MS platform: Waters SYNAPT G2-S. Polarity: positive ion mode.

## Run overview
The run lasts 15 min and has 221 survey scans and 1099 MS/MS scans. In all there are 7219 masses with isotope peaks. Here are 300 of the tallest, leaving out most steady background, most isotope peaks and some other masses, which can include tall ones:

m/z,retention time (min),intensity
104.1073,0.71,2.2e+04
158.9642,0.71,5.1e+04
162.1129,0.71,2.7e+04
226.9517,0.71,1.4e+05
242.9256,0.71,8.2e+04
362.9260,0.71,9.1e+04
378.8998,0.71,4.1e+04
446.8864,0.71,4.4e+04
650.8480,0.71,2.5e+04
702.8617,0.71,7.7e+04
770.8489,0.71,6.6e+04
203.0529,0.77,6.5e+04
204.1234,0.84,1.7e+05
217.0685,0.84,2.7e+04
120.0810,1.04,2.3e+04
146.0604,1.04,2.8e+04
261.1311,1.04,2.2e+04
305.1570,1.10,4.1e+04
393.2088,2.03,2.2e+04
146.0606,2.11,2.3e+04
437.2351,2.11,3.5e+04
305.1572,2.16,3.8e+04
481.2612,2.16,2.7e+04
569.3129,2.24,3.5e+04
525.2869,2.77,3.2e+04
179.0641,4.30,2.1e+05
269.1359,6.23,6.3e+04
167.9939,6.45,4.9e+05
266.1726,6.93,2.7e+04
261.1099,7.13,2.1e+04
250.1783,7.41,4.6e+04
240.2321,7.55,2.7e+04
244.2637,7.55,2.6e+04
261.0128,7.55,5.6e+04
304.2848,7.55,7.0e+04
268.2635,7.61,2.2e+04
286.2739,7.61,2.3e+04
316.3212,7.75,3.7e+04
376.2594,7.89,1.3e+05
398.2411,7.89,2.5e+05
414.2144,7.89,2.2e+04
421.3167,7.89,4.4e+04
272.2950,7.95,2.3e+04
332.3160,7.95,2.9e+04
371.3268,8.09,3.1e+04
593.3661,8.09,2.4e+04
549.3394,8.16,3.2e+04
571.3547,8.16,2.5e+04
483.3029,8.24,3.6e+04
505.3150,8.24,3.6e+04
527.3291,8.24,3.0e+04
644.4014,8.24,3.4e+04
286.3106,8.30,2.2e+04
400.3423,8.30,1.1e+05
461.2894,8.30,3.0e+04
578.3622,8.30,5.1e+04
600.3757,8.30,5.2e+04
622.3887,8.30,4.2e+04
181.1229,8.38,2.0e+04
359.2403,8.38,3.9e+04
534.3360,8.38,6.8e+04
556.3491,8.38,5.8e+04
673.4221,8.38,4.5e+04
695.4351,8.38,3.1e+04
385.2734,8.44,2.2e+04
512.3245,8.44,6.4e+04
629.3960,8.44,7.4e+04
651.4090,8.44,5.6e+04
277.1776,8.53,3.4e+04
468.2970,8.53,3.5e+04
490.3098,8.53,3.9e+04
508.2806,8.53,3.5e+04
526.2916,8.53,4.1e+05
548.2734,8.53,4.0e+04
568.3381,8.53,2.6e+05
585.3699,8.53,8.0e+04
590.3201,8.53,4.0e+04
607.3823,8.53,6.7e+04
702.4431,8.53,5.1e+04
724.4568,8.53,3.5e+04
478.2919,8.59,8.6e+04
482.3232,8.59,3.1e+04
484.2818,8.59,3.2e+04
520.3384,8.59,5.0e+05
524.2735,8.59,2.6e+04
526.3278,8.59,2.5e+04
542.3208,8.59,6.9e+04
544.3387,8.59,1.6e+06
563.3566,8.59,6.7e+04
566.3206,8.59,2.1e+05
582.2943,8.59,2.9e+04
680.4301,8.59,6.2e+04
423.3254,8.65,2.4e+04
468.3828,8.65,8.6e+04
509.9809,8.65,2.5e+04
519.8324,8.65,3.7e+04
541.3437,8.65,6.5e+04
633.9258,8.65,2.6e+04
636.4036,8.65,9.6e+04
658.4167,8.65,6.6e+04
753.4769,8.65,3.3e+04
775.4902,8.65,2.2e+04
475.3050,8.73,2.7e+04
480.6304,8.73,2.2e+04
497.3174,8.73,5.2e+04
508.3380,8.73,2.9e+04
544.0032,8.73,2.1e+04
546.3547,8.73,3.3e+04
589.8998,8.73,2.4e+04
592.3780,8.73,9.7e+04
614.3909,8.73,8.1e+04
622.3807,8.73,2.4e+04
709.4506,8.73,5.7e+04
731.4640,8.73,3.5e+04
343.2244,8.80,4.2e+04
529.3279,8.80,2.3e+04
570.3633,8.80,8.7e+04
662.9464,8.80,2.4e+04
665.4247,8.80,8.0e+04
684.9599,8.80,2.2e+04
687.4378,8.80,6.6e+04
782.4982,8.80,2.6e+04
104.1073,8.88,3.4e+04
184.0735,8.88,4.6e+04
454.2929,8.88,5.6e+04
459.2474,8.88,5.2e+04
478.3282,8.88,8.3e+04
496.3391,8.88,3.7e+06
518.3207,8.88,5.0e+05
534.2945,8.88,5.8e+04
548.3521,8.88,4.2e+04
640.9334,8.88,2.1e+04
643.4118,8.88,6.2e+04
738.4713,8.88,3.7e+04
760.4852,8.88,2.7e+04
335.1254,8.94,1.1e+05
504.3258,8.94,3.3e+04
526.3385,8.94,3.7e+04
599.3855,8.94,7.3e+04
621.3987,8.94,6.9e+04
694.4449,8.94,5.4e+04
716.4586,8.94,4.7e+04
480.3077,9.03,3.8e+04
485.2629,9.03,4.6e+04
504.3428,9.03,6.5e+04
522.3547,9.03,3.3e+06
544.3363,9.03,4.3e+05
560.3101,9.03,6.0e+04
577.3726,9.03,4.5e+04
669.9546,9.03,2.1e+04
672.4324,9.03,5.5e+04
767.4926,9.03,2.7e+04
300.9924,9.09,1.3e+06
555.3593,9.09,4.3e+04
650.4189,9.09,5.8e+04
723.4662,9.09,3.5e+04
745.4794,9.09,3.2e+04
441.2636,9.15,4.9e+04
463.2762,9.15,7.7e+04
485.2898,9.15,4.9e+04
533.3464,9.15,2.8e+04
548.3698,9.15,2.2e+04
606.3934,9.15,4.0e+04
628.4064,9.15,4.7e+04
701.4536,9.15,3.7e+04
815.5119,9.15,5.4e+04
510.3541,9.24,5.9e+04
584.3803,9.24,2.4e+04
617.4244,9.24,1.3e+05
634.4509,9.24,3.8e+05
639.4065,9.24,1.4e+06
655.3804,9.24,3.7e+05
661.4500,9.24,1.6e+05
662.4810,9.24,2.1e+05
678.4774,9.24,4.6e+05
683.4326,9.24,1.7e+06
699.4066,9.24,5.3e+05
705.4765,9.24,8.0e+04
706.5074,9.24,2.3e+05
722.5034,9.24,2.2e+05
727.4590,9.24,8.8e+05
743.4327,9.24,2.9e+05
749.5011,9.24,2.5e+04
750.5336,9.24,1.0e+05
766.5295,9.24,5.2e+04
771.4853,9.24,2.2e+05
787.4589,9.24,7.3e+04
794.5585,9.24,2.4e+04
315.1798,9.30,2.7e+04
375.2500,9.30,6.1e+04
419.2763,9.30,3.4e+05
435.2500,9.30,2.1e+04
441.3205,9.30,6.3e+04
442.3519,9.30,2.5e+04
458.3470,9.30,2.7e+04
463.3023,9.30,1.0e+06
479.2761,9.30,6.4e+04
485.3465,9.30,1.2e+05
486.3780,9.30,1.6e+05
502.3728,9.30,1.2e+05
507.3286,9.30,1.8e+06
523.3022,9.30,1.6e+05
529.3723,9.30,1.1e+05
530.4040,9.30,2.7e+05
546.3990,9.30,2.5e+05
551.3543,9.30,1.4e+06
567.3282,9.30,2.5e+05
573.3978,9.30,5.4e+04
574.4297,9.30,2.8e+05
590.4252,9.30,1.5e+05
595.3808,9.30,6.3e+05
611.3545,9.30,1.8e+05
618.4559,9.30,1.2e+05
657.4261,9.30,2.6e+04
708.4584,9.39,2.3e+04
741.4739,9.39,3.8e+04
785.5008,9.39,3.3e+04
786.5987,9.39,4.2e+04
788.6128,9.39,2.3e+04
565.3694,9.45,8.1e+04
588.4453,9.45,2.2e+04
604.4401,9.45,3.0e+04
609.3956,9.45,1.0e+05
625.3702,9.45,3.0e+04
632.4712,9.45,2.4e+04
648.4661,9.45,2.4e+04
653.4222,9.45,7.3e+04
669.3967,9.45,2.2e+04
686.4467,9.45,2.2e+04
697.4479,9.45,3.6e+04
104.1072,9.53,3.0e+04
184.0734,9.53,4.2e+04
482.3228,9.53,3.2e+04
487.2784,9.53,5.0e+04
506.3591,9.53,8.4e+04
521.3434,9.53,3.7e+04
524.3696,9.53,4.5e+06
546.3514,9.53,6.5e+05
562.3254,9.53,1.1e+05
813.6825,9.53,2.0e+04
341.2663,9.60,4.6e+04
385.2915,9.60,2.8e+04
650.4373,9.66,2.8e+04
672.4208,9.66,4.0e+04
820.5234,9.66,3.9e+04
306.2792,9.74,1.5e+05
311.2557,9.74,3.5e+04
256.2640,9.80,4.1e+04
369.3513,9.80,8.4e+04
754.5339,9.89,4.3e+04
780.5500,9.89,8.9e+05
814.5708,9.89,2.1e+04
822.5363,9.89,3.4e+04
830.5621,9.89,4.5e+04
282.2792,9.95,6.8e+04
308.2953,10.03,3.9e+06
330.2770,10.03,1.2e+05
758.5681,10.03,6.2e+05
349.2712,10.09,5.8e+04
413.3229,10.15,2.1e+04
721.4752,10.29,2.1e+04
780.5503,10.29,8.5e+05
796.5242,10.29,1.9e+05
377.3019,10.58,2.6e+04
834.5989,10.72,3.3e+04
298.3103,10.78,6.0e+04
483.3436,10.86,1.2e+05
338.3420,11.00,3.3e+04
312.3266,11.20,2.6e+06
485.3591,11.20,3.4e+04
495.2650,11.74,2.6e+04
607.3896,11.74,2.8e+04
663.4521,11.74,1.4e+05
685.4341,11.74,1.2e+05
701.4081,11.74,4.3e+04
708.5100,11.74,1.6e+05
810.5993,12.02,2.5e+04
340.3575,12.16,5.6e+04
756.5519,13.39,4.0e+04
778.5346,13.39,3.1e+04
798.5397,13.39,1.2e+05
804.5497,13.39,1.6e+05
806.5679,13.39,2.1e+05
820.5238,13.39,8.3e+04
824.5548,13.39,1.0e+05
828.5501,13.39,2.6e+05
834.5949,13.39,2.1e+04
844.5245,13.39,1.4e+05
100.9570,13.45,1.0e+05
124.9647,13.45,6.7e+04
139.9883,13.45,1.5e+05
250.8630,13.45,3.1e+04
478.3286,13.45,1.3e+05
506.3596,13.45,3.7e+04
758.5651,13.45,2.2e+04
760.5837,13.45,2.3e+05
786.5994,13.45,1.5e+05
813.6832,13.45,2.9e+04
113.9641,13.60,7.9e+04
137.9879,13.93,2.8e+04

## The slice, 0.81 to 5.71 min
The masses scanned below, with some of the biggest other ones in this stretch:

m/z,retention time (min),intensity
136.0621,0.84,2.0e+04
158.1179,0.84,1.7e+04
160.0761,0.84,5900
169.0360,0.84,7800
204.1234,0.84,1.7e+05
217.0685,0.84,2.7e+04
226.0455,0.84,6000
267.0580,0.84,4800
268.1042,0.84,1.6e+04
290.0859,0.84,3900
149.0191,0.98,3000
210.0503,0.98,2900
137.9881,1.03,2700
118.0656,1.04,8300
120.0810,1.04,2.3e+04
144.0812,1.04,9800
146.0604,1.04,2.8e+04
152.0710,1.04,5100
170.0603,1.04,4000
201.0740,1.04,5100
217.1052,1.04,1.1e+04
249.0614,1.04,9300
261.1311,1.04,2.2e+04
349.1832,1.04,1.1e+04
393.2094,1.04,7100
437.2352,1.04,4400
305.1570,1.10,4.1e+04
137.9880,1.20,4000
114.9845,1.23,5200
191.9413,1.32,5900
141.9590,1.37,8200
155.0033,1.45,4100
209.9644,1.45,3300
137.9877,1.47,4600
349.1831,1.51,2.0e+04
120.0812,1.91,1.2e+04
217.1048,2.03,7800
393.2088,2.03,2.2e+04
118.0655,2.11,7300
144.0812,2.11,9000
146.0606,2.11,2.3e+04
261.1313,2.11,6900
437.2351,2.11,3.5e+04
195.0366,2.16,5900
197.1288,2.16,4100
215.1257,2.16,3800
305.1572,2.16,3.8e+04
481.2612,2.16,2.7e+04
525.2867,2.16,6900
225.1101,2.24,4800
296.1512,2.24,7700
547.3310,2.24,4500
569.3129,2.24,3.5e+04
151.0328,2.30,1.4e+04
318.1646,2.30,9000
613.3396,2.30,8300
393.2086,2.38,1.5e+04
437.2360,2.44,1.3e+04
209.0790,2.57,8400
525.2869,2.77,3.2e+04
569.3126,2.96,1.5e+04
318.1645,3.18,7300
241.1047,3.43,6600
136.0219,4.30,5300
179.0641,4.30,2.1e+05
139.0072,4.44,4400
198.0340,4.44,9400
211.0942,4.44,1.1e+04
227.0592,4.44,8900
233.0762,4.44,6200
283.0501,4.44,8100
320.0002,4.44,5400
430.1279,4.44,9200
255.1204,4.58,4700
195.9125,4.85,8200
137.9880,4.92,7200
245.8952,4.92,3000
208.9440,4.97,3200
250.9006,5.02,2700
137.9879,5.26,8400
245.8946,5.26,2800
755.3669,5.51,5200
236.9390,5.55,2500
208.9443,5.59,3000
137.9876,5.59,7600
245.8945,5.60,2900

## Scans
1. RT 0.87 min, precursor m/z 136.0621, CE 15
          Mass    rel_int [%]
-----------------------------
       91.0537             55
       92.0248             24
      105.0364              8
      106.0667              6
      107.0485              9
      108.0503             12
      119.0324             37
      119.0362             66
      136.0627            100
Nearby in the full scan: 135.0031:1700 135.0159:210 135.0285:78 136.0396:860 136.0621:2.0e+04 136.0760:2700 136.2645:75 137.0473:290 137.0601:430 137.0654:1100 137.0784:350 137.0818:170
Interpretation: The ion is C5H6N5+.

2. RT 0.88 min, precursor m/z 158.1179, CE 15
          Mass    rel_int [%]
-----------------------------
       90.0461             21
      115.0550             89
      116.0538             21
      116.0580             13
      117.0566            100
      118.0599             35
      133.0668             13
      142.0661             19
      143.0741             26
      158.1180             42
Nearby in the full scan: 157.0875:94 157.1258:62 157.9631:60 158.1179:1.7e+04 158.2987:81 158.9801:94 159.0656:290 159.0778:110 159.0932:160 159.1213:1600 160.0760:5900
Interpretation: Ion formula probably C8H16NO2+. Some main peaks are unassigned, so the spectrum may be mixed.

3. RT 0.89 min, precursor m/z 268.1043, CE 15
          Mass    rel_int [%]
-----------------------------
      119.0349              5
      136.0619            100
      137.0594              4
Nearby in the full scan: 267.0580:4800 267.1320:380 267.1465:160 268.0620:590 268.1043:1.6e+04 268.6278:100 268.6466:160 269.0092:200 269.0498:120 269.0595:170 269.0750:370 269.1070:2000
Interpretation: Likely Adenosine, Nc1ncnc2c1ncn2C1OC(CO)C(O)C1O (C10H13N5O4, [M+H]+).
Peaks: 136.0619: C5H6N5+ protonated adenine
Ranked candidates for C10H13N5O4 [M+H]+: 0.83 Adenosine, Nc1ncnc2c1ncn2C1OC(CO)C(O)C1O | 0.17 none of these

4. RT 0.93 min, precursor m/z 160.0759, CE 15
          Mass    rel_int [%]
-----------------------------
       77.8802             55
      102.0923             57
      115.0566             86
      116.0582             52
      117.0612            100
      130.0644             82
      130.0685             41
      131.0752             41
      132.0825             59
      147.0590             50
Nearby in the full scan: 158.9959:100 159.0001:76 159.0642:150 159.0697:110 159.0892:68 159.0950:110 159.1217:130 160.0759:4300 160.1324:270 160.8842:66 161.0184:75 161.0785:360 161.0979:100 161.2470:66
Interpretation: The ion is C10H10NO+. This scan alone may not settle the call. Some main peaks are unassigned, so the spectrum may be mixed.

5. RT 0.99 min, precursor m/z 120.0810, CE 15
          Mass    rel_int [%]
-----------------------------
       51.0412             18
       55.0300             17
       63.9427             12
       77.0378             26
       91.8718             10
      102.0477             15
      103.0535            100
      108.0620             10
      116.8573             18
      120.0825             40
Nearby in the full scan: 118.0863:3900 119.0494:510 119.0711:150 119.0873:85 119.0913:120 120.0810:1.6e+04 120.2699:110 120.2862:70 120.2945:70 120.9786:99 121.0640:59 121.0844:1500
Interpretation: The ion is C8H10N+. This scan alone may not settle the call.

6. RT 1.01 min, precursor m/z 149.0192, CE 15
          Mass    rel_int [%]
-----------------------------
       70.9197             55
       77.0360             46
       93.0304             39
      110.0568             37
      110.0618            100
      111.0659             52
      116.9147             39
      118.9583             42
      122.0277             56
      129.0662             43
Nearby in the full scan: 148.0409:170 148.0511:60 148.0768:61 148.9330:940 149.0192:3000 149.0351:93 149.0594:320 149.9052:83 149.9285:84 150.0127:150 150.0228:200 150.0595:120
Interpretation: No annotation.

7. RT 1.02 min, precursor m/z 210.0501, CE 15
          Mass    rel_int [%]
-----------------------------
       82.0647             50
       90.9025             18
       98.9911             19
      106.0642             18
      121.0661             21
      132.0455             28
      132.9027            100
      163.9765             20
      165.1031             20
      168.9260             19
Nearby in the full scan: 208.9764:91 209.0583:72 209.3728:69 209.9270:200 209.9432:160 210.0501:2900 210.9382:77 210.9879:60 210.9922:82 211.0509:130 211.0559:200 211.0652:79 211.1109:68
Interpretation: Unassigned.

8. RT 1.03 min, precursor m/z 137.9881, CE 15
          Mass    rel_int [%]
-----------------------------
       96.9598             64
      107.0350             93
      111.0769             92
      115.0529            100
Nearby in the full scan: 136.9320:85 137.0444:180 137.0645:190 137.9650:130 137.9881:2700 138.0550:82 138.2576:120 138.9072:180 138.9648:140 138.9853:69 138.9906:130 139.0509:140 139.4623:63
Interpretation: Likely inorganic or metal-containing ion. This scan alone may not settle the call.

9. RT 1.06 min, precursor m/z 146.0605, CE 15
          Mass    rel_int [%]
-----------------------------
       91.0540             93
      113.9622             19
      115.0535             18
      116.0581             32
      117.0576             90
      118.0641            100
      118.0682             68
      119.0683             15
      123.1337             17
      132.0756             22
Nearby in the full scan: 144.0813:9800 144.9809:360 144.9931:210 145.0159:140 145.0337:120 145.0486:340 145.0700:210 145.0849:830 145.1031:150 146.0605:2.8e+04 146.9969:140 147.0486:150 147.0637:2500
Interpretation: The ion is C9H8NO+.

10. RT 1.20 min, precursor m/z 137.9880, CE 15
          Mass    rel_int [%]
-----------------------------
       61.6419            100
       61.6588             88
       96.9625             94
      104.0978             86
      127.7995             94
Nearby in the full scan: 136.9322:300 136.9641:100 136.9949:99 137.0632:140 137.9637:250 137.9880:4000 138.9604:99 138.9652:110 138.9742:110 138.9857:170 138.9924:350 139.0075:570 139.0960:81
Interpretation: Likely inorganic or metal-containing ion. This scan alone may not settle the call.

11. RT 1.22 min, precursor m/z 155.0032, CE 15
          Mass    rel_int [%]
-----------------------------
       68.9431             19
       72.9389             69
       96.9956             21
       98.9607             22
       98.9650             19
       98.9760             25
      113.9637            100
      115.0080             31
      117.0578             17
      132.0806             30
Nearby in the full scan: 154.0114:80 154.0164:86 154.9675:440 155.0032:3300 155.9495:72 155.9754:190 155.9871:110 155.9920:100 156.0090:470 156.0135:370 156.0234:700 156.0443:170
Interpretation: Likely inorganic or metal-containing ion. This scan alone may not settle the call.

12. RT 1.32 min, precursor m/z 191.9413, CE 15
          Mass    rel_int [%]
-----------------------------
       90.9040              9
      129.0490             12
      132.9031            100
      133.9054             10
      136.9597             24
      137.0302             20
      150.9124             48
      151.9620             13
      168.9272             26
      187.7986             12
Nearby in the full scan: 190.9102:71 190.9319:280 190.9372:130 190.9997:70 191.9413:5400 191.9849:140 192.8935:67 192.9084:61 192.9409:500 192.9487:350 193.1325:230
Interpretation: Likely inorganic or metal-containing ion. This scan alone may not settle the call.

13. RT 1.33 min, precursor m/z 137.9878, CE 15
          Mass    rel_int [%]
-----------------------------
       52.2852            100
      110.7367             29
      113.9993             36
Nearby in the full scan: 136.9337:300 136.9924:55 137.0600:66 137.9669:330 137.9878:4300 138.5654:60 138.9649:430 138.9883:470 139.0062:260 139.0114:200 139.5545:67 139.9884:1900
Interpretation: Likely inorganic or metal-containing ion. This scan alone may not settle the call.

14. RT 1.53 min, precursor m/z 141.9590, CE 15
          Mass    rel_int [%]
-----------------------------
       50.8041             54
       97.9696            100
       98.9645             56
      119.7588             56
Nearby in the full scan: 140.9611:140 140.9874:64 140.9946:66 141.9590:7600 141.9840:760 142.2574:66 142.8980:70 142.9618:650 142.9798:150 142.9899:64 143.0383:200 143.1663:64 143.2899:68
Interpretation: Likely inorganic or metal-containing ion. This scan alone may not settle the call.

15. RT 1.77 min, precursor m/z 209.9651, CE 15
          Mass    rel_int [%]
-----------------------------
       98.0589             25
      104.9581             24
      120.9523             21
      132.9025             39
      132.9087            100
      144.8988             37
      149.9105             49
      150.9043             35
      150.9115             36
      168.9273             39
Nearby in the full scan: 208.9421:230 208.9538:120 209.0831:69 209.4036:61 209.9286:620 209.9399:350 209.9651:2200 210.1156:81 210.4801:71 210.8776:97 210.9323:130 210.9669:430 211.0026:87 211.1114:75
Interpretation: Likely inorganic or metal-containing ion. This scan alone may not settle the call.

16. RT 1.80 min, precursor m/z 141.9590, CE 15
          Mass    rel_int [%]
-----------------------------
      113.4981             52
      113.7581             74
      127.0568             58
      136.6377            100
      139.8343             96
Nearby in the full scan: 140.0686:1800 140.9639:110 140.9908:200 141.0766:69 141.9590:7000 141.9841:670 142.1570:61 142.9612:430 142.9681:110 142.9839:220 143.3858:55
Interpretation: Likely inorganic or metal-containing ion. This scan alone may not settle the call.

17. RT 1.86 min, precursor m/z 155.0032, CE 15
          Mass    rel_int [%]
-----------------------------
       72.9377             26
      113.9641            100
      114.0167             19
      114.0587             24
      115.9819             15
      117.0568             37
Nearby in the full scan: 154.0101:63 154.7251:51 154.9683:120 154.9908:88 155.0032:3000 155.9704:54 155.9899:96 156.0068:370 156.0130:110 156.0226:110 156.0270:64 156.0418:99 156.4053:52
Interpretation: Likely inorganic or metal-containing ion. This scan alone may not settle the call.

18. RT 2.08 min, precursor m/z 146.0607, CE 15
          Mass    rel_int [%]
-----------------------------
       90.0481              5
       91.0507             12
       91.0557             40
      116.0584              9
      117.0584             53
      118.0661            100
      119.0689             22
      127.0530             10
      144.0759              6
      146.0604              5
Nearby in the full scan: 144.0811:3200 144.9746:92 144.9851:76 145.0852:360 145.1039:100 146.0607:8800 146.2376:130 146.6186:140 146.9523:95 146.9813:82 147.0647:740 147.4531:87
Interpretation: Mass differences fit CO to 118.0661.

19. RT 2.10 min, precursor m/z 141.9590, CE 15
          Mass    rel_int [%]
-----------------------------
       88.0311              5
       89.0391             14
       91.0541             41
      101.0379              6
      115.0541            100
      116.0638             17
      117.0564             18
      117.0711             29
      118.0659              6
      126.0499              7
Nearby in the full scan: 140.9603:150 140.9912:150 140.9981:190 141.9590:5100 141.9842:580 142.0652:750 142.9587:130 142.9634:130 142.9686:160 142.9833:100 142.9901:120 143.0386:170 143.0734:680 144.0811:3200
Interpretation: Unassigned.

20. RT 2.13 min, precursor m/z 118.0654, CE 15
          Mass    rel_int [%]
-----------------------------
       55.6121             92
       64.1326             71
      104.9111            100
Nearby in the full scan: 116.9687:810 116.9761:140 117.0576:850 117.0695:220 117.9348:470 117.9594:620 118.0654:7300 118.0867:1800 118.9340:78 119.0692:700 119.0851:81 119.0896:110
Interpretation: The ion is C8H8N+. Possibly formed in the source. Some main peaks are unassigned, so the spectrum may be mixed.

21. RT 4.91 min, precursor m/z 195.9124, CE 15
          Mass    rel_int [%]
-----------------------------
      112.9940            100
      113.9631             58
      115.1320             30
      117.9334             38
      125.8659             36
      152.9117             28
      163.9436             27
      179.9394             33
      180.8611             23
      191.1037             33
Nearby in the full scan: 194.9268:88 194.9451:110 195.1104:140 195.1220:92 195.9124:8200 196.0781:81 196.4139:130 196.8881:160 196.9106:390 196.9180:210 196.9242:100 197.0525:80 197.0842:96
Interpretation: Likely inorganic or metal-containing ion. This scan alone may not settle the call.

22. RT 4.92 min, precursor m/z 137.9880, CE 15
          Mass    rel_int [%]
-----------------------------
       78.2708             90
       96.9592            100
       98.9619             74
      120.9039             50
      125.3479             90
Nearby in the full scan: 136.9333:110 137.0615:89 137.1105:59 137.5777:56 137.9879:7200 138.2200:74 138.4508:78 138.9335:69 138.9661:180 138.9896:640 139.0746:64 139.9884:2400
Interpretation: Likely inorganic or metal-containing ion.

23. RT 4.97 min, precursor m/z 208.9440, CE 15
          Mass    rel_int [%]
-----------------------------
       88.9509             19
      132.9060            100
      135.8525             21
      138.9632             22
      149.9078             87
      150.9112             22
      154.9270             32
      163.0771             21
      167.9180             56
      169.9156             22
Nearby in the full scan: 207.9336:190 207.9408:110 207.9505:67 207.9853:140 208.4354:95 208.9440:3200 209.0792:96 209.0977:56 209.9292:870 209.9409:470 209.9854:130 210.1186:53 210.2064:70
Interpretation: Likely inorganic or metal-containing ion. This scan alone may not settle the call.

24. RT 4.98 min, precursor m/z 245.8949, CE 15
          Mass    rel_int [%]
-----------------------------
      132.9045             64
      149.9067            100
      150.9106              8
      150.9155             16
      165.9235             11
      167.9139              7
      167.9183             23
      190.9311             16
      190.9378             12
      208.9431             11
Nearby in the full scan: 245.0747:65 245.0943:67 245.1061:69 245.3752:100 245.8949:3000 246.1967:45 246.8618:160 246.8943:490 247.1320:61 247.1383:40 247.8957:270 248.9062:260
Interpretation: Likely inorganic or metal-containing ion.

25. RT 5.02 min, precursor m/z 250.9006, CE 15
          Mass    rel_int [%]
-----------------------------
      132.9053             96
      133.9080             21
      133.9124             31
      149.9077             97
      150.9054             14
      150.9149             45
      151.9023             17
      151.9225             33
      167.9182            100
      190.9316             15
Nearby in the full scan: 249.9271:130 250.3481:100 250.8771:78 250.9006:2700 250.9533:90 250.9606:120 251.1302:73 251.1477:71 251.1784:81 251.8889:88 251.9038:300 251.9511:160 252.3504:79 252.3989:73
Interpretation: Likely inorganic or metal-containing ion.

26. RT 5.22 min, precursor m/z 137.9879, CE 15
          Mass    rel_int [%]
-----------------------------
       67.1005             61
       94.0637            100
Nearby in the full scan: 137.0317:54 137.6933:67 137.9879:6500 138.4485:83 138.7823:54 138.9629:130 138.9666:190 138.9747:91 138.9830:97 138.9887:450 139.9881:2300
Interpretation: Likely inorganic or metal-containing ion. This scan alone may not settle the call.

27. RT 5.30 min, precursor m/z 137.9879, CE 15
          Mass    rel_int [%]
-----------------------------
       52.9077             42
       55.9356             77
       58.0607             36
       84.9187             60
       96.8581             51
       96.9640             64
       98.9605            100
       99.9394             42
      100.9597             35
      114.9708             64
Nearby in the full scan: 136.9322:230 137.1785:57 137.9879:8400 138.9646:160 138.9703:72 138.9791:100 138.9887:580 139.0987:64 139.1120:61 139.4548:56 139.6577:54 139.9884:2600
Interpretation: Likely inorganic or metal-containing ion. This scan alone may not settle the call.

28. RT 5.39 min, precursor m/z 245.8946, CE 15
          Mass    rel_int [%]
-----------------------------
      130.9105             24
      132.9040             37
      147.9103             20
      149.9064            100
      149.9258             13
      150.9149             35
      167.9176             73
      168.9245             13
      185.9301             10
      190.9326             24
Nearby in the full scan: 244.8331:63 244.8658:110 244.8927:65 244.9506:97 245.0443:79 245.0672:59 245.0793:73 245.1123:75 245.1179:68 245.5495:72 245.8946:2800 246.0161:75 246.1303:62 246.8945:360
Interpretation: Likely inorganic or metal-containing ion.

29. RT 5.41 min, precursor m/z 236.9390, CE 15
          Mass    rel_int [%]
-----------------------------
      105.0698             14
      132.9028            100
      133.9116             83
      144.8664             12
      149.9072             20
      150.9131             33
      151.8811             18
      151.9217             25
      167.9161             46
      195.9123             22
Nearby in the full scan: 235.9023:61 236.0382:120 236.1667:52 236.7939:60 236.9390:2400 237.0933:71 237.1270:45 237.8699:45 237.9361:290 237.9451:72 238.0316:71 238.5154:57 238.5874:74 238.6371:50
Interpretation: Likely inorganic or metal-containing ion.

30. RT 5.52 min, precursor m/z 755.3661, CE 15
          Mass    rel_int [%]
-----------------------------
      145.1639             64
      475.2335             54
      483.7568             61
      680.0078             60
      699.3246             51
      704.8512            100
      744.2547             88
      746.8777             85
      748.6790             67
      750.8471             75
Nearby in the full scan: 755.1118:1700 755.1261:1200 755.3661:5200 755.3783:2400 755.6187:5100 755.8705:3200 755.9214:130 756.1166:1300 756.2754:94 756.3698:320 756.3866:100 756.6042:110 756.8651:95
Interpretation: Likely multiply charged ion. Another ion of the same compound would help confirm this. The spectrum may be mixed.

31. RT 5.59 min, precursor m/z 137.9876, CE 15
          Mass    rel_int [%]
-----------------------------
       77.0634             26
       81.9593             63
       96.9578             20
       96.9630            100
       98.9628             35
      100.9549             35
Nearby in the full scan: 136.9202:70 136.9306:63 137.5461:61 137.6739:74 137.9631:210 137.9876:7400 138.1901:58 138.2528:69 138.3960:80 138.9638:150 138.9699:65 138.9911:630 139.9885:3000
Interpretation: Likely inorganic or metal-containing ion. This scan alone may not settle the call.

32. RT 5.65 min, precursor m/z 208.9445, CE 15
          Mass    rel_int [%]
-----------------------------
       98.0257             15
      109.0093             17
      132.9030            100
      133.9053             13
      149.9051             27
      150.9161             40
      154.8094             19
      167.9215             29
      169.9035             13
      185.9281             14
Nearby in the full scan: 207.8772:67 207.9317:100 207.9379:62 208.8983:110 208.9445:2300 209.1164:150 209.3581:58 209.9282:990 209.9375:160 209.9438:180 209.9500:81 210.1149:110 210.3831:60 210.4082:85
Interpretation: Likely inorganic or metal-containing ion. This scan alone may not settle the call.

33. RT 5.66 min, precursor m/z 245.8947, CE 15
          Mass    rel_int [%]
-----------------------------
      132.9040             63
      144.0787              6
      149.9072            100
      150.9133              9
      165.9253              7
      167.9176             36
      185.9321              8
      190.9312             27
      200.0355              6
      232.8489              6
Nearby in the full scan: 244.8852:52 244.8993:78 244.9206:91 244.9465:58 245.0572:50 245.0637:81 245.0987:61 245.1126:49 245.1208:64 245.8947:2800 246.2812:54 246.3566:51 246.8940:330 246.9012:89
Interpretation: Likely inorganic or metal-containing ion.

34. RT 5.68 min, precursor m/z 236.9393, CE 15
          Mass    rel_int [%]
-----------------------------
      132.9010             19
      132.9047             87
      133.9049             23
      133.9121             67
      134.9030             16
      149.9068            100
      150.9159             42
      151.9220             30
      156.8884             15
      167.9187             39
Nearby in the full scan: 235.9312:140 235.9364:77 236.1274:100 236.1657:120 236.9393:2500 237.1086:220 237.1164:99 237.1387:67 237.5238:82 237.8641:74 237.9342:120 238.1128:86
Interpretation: Likely inorganic or metal-containing ion.

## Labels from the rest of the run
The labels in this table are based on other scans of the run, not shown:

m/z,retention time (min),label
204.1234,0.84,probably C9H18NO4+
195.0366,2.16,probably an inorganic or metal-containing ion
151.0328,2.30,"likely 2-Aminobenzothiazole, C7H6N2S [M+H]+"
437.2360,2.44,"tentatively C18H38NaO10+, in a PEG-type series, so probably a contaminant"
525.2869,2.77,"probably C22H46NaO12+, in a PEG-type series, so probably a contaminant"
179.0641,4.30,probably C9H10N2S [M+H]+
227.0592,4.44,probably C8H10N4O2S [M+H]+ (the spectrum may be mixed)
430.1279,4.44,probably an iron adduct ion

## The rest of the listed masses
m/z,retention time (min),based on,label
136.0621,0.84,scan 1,probably C5H6N5+
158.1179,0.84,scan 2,tentatively C8H16NO2+ (the spectrum may be mixed)
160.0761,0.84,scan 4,probably C10H10NO+ (the spectrum may be mixed)
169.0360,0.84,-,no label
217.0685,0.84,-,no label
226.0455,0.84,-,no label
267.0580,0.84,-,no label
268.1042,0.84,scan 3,"likely Adenosine, C10H13N5O4 [M+H]+"
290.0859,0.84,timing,probably [M+Na]+ of the molecule that gives 268.1042 (likely Adenosine)
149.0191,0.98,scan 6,no label
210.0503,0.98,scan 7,no label
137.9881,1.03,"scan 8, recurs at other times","probably an inorganic or metal-containing ion (perhaps background, or a peak's tail)"
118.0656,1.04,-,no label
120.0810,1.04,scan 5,probably C8H10N+
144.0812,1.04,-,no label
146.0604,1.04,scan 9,probably C9H8NO+
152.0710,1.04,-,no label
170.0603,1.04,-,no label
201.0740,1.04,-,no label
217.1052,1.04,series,"likely an ethoxylated polymer, in a series 44.026 Da apart in neutral mass"
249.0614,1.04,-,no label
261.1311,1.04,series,"likely an ethoxylated polymer, in a series 44.026 Da apart in neutral mass"
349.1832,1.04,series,"likely an ethoxylated polymer, in a series 44.026 Da apart in neutral mass"
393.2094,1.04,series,"likely an ethoxylated polymer, in a series 44.026 Da apart in neutral mass"
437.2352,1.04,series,"likely an ethoxylated polymer, in a series 44.026 Da apart in neutral mass"
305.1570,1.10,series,"likely an ethoxylated polymer, in a series 44.026 Da apart in neutral mass"
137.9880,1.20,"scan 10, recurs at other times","probably an inorganic or metal-containing ion (perhaps background, or a peak's tail)"
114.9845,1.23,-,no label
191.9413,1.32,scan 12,probably an inorganic or metal-containing ion
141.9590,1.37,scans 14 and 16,probably an inorganic or metal-containing ion
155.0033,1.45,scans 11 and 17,probably an inorganic or metal-containing ion
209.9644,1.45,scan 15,probably an inorganic or metal-containing ion
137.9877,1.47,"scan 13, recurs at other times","probably an inorganic or metal-containing ion (perhaps background, or a peak's tail)"
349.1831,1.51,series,"likely an ethoxylated polymer, in a series 44.026 Da apart in neutral mass"
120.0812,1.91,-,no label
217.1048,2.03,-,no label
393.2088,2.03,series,"likely an ethoxylated polymer, in a series 44.026 Da apart in neutral mass"
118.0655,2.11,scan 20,probably C8H8N+ (the spectrum may be mixed)
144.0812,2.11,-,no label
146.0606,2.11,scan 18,no label
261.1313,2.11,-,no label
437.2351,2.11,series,"likely an ethoxylated polymer, in a series 44.026 Da apart in neutral mass"
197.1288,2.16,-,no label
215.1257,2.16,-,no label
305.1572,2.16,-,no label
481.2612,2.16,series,"likely an ethoxylated polymer, in a series 44.026 Da apart in neutral mass"
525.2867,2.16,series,"likely an ethoxylated polymer, in a series 44.026 Da apart in neutral mass"
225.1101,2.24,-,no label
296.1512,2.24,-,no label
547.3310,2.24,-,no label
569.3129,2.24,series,"likely an ethoxylated polymer, in a series 44.026 Da apart in neutral mass"
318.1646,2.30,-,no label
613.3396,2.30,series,"likely an ethoxylated polymer, in a series 44.026 Da apart in neutral mass"
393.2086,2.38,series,"likely an ethoxylated polymer, in a series 44.026 Da apart in neutral mass"
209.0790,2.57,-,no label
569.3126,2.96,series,"likely an ethoxylated polymer, in a series 44.026 Da apart in neutral mass"
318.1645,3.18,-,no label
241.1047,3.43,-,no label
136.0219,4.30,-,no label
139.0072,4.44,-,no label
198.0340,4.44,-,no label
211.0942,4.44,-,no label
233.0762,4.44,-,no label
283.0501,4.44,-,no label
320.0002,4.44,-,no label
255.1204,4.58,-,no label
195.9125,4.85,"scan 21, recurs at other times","probably an inorganic or metal-containing ion (perhaps background, or a peak's tail)"
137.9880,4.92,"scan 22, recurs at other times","probably an inorganic or metal-containing ion (perhaps background, or a peak's tail)"
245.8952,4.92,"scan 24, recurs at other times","probably an inorganic or metal-containing ion (perhaps background, or a peak's tail)"
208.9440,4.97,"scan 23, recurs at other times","probably an inorganic or metal-containing ion (perhaps background, or a peak's tail)"
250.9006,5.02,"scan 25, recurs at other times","probably an inorganic or metal-containing ion (perhaps background, or a peak's tail)"
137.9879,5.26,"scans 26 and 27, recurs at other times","probably an inorganic or metal-containing ion (perhaps background, or a peak's tail)"
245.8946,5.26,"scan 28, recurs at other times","probably an inorganic or metal-containing ion (perhaps background, or a peak's tail)"
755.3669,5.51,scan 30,probably a multiply charged ion
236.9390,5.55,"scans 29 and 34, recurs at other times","probably an inorganic or metal-containing ion (perhaps background, or a peak's tail)"
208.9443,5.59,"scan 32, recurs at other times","probably an inorganic or metal-containing ion (perhaps background, or a peak's tail)"
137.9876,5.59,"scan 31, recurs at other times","probably an inorganic or metal-containing ion (perhaps background, or a peak's tail)"
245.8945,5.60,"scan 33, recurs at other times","probably an inorganic or metal-containing ion (perhaps background, or a peak's tail)"

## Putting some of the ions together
- At 0.84 min, 2 masses probably come from one molecule, likely Adenosine (C10H13N5O4): 268.1042 [M+H]+ and 290.0859 [M+Na]+.